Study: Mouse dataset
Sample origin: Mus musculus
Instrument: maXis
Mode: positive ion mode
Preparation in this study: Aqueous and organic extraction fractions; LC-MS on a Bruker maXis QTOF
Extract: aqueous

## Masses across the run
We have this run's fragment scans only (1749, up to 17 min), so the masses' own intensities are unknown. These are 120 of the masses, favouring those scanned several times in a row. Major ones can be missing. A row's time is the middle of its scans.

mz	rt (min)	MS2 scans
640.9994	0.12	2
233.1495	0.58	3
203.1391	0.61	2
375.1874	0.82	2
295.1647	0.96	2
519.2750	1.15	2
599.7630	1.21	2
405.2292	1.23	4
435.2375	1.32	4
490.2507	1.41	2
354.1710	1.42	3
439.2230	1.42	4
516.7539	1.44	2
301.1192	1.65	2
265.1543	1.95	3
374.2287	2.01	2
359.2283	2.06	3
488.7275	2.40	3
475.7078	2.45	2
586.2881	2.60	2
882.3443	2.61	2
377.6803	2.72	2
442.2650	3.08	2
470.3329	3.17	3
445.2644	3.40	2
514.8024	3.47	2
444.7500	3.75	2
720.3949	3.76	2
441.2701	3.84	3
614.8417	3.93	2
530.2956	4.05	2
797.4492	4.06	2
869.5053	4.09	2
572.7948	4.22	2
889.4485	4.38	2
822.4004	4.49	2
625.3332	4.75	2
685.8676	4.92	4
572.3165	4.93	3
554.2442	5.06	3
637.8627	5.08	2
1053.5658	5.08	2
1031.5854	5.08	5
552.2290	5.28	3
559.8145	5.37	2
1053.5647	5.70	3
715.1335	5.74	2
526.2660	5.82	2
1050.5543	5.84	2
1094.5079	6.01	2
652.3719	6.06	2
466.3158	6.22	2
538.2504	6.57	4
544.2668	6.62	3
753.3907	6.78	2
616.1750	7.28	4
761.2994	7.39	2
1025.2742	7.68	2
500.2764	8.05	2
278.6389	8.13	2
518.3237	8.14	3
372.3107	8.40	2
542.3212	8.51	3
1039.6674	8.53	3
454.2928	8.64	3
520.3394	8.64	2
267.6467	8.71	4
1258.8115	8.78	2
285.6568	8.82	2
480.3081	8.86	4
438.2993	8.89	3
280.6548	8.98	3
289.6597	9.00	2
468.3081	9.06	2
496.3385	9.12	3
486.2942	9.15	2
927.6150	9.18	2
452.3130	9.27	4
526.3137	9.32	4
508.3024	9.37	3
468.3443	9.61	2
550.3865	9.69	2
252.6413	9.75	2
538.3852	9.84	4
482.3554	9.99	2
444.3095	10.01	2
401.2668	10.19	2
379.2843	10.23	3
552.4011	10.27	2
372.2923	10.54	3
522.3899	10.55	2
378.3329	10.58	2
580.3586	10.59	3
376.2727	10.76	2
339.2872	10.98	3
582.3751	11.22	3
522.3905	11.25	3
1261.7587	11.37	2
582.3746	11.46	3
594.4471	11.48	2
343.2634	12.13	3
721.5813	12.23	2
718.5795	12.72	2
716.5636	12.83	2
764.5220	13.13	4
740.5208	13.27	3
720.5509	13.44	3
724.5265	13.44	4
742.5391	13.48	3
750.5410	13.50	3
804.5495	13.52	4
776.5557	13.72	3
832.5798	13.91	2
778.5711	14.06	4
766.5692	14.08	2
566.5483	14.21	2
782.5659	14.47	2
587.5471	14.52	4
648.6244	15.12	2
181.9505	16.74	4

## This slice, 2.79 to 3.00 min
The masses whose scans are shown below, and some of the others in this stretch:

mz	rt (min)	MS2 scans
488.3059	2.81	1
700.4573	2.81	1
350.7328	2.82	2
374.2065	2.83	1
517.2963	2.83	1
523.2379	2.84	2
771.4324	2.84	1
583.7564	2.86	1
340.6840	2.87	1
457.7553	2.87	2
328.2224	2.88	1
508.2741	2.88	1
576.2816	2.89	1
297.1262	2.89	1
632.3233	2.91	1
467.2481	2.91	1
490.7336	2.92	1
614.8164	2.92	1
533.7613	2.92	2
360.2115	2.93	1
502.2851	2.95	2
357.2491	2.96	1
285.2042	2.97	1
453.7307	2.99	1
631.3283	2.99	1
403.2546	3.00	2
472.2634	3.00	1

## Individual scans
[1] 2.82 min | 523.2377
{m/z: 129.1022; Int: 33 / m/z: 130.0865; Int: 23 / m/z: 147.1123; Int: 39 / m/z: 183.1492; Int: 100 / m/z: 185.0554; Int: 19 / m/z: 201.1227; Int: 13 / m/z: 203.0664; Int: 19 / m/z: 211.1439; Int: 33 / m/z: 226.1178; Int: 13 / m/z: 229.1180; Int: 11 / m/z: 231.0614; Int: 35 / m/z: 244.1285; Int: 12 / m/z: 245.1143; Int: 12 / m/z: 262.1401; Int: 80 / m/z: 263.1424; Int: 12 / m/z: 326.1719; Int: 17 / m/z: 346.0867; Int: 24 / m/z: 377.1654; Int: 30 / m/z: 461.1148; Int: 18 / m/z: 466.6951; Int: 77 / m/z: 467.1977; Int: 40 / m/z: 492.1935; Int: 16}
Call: Losses from the precursor: CH5N to 492.1935. Fragments with one fitting formula: 147.1123 C6H15N2O2+, 130.0865 C6H12NO2+.

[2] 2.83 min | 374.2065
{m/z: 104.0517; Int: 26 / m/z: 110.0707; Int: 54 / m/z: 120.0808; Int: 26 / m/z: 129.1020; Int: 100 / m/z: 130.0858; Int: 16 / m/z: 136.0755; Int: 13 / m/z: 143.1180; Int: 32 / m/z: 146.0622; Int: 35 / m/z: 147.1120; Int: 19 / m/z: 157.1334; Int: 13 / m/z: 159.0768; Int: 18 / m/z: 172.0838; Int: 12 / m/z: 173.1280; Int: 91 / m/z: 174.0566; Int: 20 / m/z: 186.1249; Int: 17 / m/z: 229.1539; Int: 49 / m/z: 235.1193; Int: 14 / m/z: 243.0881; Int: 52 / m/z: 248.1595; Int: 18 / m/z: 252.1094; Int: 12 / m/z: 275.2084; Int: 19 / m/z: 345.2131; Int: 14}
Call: Fragments with one fitting formula: 147.1120 C6H15N2O2+, 143.1180 C7H15N2O+, 110.0707 C5H8N3+. Candidate ion formulas, none certain: C20H28N3O4+ 0.30.

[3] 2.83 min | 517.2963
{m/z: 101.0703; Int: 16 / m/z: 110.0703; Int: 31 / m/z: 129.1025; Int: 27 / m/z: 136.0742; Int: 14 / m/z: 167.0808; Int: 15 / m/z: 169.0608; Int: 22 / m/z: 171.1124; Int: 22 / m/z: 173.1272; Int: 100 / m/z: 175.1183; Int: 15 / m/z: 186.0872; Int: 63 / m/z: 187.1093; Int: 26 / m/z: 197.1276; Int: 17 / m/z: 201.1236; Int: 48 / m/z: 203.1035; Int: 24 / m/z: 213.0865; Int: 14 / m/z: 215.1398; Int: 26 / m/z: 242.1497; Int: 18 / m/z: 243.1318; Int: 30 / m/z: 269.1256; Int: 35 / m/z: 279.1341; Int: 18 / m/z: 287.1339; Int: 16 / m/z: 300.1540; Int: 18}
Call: Fragments with one fitting formula: 110.0703 C5H8N3+, 101.0703 C4H9N2O+.

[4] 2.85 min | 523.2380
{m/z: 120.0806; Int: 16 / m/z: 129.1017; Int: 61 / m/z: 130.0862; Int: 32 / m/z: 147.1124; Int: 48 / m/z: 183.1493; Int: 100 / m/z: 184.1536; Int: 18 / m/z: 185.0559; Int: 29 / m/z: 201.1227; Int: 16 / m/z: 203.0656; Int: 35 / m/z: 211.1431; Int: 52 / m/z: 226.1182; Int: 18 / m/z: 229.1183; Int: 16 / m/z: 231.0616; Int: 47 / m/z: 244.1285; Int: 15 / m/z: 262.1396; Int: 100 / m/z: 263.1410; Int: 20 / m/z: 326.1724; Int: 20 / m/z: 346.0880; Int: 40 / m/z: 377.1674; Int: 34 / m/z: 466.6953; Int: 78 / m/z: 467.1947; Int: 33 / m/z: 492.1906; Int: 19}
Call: Fragments with one fitting formula: 147.1124 C6H15N2O2+.

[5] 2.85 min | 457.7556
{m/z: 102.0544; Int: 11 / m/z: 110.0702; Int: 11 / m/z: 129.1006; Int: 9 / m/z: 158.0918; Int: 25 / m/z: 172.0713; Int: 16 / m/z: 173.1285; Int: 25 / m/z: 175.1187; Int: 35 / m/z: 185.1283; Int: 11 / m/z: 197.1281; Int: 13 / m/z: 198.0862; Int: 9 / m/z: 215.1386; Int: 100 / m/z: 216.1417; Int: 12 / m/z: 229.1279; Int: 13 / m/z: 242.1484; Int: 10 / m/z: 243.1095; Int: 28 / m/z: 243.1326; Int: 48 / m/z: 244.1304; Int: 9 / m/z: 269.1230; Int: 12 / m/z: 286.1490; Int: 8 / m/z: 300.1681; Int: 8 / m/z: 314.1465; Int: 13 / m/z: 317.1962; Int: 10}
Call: Fragments with one fitting formula: 158.0918 C6H12N3O2+, 110.0702 C5H8N3+, 102.0544 C4H8NO2+.

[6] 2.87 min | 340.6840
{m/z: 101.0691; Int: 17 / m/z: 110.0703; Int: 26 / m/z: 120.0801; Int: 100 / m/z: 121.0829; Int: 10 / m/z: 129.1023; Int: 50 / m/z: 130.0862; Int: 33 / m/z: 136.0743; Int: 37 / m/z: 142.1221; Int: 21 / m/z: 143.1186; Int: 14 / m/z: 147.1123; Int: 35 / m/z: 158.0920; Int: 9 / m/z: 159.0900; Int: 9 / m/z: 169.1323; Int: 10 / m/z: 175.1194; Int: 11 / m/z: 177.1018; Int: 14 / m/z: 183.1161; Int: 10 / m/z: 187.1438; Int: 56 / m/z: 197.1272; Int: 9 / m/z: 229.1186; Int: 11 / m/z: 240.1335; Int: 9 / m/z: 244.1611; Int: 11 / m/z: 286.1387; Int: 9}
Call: Fragments with one fitting formula: 130.0862 C6H12NO2+, 110.0703 C5H8N3+.

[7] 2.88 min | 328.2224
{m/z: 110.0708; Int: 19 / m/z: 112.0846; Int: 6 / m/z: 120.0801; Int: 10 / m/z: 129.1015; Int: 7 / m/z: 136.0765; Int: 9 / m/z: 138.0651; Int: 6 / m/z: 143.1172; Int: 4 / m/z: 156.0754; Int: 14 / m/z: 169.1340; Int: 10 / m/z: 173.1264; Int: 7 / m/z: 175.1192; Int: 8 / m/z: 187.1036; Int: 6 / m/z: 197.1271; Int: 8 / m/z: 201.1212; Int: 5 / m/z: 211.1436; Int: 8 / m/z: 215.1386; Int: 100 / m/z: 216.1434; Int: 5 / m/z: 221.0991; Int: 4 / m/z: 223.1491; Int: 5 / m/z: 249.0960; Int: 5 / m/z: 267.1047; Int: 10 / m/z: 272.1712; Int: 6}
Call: Likely formula C16H29N3O4 ([M+H]+, ion C16H30N3O4+).
Candidates for C16H29N3O4 [M+H]+, with the chance of each:
Ile-Pro-Val, CCC(C)C(N)C(=O)N1CCCC1C(=O)NC(C(=O)O)C(C)C, p=0.34
Leu-Pro-Val, CC(C)CC(N)C(=O)N1CCCC1C(=O)NC(C(=O)O)C(C)C, p=0.04
none of these, p=0.62
Peaks:
215.1386 C10H19N2O3+
211.1436 C11H19N2O2+
197.1271 C10H17N2O2+
169.1340 C9H17N2O+
156.0754 C6H10N3O2+
143.1172 C7H15N2O+
138.0651 C6H8N3O+
110.0708 C5H8N3+

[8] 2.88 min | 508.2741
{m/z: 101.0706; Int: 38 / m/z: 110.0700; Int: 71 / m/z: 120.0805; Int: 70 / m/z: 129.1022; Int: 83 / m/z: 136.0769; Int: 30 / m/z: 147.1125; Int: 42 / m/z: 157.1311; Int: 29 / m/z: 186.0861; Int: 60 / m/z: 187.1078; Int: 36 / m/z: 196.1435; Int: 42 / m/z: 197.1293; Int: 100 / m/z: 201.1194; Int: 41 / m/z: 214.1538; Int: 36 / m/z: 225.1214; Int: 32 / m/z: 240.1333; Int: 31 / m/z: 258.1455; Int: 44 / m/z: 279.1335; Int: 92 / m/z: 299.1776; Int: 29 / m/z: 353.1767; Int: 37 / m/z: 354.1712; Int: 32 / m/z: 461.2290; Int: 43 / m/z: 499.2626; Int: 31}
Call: Tentative composition C24H38N5O7+. This ion alone may not settle the call.
Peaks:
354.1712 C21H24NO4+
279.1335 C14H19N2O4+
240.1333 C11H18N3O3+
214.1538 C10H20N3O2+
197.1293 C10H17N2O2+
196.1435 C10H18N3O+
187.1078 C8H15N2O3+
186.0861 C7H12N3O3+
147.1125 C6H15N2O2+
110.0700 C5H8N3+
101.0706 C4H9N2O+

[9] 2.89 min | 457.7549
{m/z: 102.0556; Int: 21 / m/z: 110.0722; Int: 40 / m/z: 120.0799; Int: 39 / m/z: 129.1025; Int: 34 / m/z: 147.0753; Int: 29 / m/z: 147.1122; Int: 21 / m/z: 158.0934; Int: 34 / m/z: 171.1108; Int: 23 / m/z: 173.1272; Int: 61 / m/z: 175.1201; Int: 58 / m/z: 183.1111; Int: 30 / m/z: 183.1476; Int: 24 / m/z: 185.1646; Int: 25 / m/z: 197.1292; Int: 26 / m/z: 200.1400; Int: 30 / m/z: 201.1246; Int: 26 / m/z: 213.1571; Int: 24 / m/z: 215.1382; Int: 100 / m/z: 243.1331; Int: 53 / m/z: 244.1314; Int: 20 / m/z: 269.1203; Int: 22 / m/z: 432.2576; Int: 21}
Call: Fragments with one fitting formula: 147.1122 C6H15N2O2+, 147.0753 C5H11N2O3+, 102.0556 C4H8NO2+.

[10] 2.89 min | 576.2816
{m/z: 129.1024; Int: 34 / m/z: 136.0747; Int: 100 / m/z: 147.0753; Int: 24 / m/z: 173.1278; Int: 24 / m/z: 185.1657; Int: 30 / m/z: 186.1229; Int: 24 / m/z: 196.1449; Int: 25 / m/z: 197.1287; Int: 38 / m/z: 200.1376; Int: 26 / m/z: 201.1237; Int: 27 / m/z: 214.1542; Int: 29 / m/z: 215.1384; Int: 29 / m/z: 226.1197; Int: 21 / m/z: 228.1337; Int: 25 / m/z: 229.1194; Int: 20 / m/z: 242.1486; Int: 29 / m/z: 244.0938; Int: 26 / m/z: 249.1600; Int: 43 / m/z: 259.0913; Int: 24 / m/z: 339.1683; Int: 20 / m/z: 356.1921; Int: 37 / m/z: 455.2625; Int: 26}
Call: Fragments with one fitting formula: 147.0753 C5H11N2O3+.

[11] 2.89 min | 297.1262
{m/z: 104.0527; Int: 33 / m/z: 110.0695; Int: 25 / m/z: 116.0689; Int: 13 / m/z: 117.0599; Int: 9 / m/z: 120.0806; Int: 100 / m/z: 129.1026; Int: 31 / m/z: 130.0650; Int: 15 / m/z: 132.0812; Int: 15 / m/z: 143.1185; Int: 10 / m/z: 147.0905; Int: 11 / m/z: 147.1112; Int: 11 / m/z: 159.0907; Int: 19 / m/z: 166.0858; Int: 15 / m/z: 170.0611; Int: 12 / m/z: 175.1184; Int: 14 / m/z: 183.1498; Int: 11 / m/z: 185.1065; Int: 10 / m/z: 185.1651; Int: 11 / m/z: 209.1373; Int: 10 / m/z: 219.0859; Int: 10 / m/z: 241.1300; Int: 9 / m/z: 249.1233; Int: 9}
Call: Tentative composition C14H21N2O3S+.
Peaks:
249.1233 C13H17N2O3+
185.1065 C12H13N2+
183.1498 C10H19N2O+
166.0858 C9H12NO2+
159.0907 C10H11N2+
147.0905 C9H11N2+
143.1185 C7H15N2O+
132.0812 C9H10N+
130.0650 C9H8N+
104.0527 C4H10NS+

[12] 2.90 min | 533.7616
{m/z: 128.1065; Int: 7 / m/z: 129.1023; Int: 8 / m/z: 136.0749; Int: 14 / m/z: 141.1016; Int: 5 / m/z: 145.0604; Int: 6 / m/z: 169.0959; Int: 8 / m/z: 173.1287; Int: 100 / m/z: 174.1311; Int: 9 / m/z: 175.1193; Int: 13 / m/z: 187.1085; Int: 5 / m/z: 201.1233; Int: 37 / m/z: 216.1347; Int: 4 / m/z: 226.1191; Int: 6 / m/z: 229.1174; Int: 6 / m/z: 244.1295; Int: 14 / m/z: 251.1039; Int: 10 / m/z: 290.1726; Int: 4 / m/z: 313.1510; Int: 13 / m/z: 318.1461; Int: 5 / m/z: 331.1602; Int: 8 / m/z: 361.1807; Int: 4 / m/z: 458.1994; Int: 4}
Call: Fragments with one fitting formula: 145.0604 C5H9N2O3+.

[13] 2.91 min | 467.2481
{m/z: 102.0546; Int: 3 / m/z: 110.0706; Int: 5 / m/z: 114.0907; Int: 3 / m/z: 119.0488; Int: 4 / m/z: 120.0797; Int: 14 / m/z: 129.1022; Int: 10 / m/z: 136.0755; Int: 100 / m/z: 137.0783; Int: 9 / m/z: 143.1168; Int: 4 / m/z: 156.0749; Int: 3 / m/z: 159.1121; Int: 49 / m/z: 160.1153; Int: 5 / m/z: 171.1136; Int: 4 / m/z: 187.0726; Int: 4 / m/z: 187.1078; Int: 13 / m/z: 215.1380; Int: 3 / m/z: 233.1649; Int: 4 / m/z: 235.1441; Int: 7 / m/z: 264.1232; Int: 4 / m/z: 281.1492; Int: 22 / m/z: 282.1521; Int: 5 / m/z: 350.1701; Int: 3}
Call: Likely formula C22H34N4O7 ([M+H]+, ion C22H35N4O7+).
Candidates for C22H34N4O7 [M+H]+, with the chance of each:
CC(C)C(NC(=O)C(Cc1ccc(O)cc1)NC(=O)C(NC(=O)C(N)CO)C(C)C)C(=O)O (in silico), p=0.22
none of these, p=0.78
Peaks:
281.1492 C14H21N2O4+
235.1441 C13H19N2O2+
187.1078 C8H15N2O3+
159.1121 C7H15N2O2+
136.0755 C8H10NO+
119.0488 C8H7O+
110.0706 C5H8N3+

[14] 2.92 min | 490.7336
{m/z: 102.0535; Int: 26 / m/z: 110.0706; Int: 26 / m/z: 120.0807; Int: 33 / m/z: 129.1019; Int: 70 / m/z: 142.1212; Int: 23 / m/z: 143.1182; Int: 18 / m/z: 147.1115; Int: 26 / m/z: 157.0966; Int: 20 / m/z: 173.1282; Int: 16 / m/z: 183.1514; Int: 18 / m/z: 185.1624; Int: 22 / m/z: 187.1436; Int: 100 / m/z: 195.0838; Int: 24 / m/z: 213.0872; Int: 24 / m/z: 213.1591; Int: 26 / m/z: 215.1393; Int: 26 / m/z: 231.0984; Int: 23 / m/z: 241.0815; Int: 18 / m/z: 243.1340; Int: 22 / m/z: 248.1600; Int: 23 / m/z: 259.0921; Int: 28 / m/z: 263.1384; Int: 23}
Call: Fragments with one fitting formula: 147.1115 C6H15N2O2+, 143.1182 C7H15N2O+, 110.0706 C5H8N3+.

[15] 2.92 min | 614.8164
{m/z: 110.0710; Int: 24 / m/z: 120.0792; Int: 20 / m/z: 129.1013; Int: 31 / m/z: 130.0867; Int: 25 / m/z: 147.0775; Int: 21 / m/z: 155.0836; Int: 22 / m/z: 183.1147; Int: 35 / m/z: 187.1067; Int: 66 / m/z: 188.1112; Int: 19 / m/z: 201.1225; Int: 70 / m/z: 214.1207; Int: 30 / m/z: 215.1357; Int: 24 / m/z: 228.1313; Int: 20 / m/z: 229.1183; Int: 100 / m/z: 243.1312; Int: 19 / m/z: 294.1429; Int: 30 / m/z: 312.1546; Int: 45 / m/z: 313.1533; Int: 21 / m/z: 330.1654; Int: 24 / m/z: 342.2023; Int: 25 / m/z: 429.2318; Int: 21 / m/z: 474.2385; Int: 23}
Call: Fragments with one fitting formula: 130.0867 C6H12NO2+.

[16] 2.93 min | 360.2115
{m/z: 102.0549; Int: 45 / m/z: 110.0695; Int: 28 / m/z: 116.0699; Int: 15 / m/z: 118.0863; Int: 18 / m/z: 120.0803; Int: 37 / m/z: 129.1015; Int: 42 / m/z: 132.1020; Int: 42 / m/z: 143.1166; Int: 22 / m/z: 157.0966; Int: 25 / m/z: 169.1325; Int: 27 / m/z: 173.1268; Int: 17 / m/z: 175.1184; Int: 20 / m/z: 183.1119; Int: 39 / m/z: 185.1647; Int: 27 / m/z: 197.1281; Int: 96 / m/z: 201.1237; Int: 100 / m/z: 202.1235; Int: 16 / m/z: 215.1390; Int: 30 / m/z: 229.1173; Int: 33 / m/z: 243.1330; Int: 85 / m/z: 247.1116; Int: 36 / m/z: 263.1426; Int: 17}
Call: Likely formula C16H29N3O6 ([M+H]+, ion C16H30N3O6+).
Candidates for C16H29N3O6 [M+H]+, with the chance of each:
Val-Glu-Leu, CC(C)CC(NC(=O)C(CCC(=O)O)NC(=O)C(N)C(C)C)C(=O)O, p=0.11
Glu-Leu-Val, CC(C)CC(NC(=O)C(N)CCC(=O)O)C(=O)NC(C(=O)O)C(C)C, p=0.06
Val-Glu-Ile, CCC(C)C(NC(=O)C(CCC(=O)O)NC(=O)C(N)C(C)C)C(=O)O, p=0.06
Glu-Val-Leu, CC(C)CC(NC(=O)C(NC(=O)C(N)CCC(=O)O)C(C)C)C(=O)O, p=0.04
Glu-Ile-Val, CCC(C)C(NC(=O)C(N)CCC(=O)O)C(=O)NC(C(=O)O)C(C)C, p=0.03
none of these, p=0.70
Peaks:
243.1330 C11H19N2O4+
229.1173 C10H17N2O4+
215.1390 C10H19N2O3+
201.1237 C9H17N2O3+
197.1281 C10H17N2O2+
185.1647 C10H21N2O+
183.1119 C9H15N2O2+
169.1325 C9H17N2O+
157.0966 C7H13N2O2+
143.1166 C7H15N2O+
132.1020 C6H14NO2+
118.0863 C5H12NO2+
116.0699 C5H10NO2+
102.0549 C4H8NO2+

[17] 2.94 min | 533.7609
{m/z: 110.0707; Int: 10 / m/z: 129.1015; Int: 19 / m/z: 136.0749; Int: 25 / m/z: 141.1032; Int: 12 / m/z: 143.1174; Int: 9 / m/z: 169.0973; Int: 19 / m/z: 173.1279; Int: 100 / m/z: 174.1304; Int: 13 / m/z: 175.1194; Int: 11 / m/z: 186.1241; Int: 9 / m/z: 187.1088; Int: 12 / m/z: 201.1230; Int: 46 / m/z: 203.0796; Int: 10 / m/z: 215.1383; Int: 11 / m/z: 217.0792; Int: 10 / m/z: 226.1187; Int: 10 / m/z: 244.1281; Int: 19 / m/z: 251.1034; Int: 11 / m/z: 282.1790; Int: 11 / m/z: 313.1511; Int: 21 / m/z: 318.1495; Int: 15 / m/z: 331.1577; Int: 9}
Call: Fragments with one fitting formula: 110.0707 C5H8N3+.

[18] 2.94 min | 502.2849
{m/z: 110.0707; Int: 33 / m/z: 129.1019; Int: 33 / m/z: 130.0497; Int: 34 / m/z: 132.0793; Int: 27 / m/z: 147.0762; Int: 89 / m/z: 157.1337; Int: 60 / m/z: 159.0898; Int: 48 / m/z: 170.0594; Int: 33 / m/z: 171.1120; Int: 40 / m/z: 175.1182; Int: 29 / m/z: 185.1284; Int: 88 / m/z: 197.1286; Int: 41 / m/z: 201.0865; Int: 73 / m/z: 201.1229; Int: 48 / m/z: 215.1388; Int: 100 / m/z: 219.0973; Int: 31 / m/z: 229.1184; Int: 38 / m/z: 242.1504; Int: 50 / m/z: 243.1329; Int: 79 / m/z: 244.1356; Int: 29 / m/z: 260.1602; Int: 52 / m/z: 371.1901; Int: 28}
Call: Fragments with one fitting formula: 157.1337 C8H17N2O+, 130.0497 C5H8NO3+, 110.0707 C5H8N3+.

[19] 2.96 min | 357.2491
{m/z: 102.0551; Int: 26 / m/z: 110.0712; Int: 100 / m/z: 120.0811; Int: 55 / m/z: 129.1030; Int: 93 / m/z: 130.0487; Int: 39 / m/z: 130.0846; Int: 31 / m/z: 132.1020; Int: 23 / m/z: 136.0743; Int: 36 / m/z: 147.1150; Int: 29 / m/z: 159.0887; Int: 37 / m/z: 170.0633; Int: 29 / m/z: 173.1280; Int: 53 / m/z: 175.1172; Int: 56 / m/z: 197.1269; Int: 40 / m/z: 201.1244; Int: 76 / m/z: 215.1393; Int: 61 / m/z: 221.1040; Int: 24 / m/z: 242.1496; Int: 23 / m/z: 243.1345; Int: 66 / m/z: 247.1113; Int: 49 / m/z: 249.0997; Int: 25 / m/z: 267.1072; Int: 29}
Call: Fragments with one fitting formula: 132.1020 C6H14NO2+, 102.0551 C4H8NO2+. Candidate ion formulas, none certain: C17H33N4O4+ 0.11.

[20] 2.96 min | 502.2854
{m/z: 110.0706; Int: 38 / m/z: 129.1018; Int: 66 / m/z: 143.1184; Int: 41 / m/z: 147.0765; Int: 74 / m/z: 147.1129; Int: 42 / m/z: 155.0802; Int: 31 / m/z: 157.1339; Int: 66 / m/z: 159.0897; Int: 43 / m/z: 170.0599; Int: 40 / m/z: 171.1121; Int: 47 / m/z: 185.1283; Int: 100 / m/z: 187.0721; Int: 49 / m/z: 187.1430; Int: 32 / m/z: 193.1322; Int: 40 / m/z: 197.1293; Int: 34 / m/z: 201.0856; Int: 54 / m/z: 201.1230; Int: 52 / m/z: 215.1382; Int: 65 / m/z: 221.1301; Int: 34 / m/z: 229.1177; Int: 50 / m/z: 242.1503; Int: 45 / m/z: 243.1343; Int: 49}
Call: Fragments with one fitting formula: 157.1339 C8H17N2O+, 143.1184 C7H15N2O+, 110.0706 C5H8N3+.

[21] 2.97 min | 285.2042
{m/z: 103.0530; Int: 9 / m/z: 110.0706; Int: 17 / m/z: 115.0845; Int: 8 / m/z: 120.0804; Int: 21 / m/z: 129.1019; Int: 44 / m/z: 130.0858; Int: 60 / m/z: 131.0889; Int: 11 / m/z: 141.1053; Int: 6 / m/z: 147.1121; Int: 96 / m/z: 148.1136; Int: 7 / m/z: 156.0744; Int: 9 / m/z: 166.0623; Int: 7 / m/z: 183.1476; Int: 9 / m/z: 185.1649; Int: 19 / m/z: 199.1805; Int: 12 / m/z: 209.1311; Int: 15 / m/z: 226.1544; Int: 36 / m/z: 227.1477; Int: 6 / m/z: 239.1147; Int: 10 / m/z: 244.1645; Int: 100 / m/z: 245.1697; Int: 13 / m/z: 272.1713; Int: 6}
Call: Fragments with one fitting formula: 110.0706 C5H8N3+.

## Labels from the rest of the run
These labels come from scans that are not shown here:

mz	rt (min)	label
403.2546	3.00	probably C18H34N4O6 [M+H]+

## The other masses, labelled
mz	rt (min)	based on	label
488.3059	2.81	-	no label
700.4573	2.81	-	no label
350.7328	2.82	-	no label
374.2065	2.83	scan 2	no label
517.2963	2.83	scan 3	no label
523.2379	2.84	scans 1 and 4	no label
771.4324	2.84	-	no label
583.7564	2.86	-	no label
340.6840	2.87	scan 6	no label
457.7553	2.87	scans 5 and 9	no label
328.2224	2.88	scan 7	probably C16H29N3O4 [M+H]+
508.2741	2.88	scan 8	tentatively C24H38N5O7+
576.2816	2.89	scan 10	no label
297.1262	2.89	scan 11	tentatively C14H21N2O3S+
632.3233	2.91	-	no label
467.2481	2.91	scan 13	probably C22H34N4O7 [M+H]+
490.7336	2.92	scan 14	no label
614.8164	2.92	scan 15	no label
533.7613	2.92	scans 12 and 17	no label
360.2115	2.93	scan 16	probably C16H29N3O6 [M+H]+
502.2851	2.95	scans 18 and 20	no label
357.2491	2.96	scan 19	no label
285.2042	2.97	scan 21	no label
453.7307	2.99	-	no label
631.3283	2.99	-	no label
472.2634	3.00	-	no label